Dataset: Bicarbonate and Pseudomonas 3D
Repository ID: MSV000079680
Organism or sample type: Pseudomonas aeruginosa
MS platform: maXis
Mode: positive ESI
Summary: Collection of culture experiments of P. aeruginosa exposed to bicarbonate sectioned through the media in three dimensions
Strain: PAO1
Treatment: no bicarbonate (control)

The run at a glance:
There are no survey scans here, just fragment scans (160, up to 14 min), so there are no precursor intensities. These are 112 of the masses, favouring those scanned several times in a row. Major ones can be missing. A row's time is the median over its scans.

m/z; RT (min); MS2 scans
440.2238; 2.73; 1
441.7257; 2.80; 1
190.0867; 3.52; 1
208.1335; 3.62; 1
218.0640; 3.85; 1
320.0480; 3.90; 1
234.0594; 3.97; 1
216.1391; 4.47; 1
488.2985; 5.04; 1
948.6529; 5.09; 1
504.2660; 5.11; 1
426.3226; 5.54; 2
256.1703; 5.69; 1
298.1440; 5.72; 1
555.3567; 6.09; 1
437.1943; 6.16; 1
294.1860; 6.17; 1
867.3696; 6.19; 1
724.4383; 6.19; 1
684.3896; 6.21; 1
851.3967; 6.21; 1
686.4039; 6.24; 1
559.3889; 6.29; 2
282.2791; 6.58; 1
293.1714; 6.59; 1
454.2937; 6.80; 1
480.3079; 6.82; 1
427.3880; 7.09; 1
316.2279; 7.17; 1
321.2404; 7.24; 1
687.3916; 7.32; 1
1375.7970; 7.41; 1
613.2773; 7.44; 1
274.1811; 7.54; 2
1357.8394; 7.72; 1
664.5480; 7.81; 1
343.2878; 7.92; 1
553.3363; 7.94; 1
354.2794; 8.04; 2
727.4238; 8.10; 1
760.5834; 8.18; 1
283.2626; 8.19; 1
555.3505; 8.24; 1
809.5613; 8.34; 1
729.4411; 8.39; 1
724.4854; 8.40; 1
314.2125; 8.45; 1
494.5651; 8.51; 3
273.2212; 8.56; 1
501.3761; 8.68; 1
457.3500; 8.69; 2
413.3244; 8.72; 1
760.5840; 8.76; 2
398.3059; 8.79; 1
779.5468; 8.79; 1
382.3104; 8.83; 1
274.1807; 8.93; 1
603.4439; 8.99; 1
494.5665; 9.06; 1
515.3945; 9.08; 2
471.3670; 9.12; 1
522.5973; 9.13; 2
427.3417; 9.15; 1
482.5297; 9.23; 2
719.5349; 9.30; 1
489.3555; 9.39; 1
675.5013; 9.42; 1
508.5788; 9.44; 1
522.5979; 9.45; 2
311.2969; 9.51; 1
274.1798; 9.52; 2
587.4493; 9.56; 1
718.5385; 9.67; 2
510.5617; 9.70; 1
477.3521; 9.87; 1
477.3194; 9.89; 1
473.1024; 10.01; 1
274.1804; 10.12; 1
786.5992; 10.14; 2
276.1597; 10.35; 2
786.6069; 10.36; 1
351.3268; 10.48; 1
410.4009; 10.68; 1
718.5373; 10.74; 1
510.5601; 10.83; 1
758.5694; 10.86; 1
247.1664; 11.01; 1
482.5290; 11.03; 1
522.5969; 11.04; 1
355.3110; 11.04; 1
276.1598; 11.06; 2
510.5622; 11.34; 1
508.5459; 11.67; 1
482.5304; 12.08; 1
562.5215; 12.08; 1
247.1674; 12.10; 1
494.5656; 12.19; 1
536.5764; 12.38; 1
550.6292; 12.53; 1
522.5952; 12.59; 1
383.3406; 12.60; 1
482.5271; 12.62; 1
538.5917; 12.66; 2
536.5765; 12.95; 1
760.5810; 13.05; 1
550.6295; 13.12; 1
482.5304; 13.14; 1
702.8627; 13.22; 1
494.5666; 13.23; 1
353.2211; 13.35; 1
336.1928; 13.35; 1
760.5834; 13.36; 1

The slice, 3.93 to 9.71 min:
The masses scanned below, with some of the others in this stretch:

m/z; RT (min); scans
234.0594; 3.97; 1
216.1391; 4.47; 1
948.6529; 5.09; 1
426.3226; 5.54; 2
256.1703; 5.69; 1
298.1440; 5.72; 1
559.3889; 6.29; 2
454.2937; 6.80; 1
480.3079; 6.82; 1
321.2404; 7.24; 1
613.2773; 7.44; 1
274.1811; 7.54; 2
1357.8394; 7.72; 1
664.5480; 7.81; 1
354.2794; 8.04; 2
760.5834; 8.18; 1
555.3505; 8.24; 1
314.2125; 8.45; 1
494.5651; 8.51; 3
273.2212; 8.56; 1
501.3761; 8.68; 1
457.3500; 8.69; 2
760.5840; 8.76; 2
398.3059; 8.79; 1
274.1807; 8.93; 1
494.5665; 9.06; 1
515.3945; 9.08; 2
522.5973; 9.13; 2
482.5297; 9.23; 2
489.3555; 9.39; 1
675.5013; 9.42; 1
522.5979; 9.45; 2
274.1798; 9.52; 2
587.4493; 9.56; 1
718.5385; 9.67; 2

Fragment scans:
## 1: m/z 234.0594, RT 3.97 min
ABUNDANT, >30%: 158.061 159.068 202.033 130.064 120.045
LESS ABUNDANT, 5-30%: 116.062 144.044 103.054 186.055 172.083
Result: Losses from the precursor: CH4O to 202.033, CH4S to 186.055.

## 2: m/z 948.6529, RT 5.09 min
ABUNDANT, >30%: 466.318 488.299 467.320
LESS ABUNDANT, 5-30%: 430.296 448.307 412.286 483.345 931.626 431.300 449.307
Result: Ion formula C52H90N3O12+; adduct and structure open. This ion alone may not settle the call.
Assigned peaks: 412.286 C26H38NO3+; 430.296 C26H40NO4+; 448.307 C26H42NO5+; 931.626 C52H87N2O12+ loss of NH3

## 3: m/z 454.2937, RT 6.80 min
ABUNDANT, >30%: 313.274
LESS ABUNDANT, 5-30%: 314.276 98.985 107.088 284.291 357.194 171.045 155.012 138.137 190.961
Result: lysophosphatidylethanolamine; LPE 16:0; C21H44NO7P; [M+H]+.
Assigned peaks: 98.985 H4O4P+; 171.045 C11H7O2+; 313.274 C19H37O3+

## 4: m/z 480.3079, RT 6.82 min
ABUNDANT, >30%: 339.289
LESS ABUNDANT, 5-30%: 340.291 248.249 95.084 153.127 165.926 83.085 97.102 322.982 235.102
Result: Fragments are those of a lysophosphatidylethanolamine. Mass fits LPE 18:1, C23H46NO7P, as [M+H]+. Double-bond position and branching are not determined.
Assigned peaks: 83.085 C6H11+; 97.102 C7H13+; 153.127 C10H17O+; 339.289 C21H39O3+

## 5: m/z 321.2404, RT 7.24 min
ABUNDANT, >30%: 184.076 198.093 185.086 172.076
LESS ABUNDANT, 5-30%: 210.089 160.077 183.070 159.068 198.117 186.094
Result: No confident match or formula.

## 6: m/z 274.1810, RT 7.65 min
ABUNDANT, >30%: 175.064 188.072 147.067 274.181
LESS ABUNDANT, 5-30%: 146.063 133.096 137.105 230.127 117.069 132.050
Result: C17H24NO2+; most likely C17H23NO2 as [M+H]+. No structure assigned.
Assigned peaks: 117.069 C9H9+; 147.067 C9H9NO+•; 175.064 C10H9NO2+•; 188.072 C11H10NO2+ loss of C6H14; 274.181 precursor
Possible structures for C17H23NO2 [M+H]+ (probability): 3-hydroxy-2-octyl-1H-quinolin-4-one, CCCCCCCCc1nc2ccccc2c(O)c1O (in silico), p=5%; 1-hydroxy-2-octylquinolin-4-one, CCCCCCCCc1cc(=O)c2ccccc2n1O, p=5%; not listed, p=90%

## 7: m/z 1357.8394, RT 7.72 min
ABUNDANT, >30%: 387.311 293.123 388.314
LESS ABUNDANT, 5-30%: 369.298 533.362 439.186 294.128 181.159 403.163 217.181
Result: Tentative composition C68H125O26+.
Assigned peaks: 181.159 C12H21O+; 293.123 C12H21O8+; 369.298 C22H41O4+; 387.311 C22H43O5+
Possible structures for C34H62O13 [2M+H]+ (probability): CCCCCCCCCC(CC(=O)OC(CCCCCCC)CC(=O)O)OC1OC(C)C(O)C(O)C1OC1OC(C)C(O)C(O)C1O, p=10%; CCCCCCCCCC(CC(=O)O)OC(=O)CC(CCCCCCC)OC1OC(C)C(O)C(O)C1OC1OC(C)C(O)C(O)C1O, p=7%; not listed, p=83%

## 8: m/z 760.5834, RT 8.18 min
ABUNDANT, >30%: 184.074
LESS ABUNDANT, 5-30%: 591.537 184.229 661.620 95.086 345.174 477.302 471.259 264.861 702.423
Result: Level 3: PC 34:1 | C42H82NO8P | [M+H]+.
Assigned peaks: 95.086 C7H11+; 184.074 C5H15NO4P+

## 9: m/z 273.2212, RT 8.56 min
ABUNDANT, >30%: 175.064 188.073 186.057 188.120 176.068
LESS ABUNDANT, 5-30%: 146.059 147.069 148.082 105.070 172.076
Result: Tentative composition C19H29O+. Some main peaks are unassigned, so the spectrum may be mixed.

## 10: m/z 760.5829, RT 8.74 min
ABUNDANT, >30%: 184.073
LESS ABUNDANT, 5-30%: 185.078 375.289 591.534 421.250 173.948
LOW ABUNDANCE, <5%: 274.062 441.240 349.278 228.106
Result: phosphatidylcholine; PC 34:1; C42H82NO8P; [M+H]+.
Assigned peaks: 184.073 C5H15NO4P+; 375.289 C24H39O3+; 591.534 C38H71O4+

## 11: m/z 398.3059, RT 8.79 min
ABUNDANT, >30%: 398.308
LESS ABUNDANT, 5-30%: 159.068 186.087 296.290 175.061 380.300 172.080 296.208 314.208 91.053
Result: Tentative composition C26H40NO2+.

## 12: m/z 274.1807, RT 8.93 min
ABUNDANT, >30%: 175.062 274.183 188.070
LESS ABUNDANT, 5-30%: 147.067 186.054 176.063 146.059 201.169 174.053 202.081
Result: Candidate ion formulas, none certain: C17H24NO2+, score 0.65. If right, neutral C17H23NO2, [M+H]+. Assuming C17H24NO2+: fragments: 188.070 C11H10NO2+, 146.059 C9H8NO+.

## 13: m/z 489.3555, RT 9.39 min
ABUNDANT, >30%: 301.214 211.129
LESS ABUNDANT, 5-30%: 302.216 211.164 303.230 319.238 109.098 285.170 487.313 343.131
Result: Tentative composition C30H49O5+. This scan alone may not settle the call. Some main peaks are unassigned, so the spectrum may be mixed.

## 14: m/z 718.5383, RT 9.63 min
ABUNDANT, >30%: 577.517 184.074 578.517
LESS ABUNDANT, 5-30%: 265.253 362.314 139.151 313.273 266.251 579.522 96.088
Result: Ion formula C39H77NO8P+; adduct and structure open. Class: Glycerophospholipids.
Assigned peaks: 184.074 C5H15NO4P+; 265.253 C18H33O+; 313.273 C19H37O3+; 577.517 C37H69O4+

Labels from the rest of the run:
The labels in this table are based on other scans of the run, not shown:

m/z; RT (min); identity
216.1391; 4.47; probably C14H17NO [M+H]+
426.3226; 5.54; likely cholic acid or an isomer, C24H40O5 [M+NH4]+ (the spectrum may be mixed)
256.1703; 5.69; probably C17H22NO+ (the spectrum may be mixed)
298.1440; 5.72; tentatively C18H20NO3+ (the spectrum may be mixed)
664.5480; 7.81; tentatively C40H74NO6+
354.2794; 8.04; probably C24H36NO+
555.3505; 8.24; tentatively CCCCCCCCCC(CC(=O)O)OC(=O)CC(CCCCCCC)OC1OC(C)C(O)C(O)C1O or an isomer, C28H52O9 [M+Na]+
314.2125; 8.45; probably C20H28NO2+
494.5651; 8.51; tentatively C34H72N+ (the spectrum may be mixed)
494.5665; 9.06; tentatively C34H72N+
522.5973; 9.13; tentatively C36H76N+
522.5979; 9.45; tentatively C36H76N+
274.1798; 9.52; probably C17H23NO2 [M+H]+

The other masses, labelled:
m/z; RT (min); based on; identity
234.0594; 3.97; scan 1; unassigned
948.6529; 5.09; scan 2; probably C52H90N3O12+
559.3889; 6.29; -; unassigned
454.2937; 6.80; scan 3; LPE 16:0, C21H44NO7P [M+H]+
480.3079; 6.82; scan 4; LPE 18:1, C23H46NO7P [M+H]+
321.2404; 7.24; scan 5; unassigned
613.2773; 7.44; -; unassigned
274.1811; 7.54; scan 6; probably C17H23NO2 [M+H]+
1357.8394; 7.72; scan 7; tentatively C68H125O26+
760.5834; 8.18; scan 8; PC 34:1, C42H82NO8P [M+H]+
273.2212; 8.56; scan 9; tentatively C19H29O+ (the spectrum may be mixed)
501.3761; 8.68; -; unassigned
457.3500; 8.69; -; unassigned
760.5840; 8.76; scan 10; PC 34:1, C42H82NO8P [M+H]+
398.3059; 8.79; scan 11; tentatively C26H40NO2+
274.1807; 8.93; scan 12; unassigned
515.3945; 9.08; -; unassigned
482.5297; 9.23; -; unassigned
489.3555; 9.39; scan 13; tentatively C30H49O5+ (the spectrum may be mixed)
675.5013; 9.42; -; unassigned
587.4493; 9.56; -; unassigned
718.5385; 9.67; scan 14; C39H77NO8P+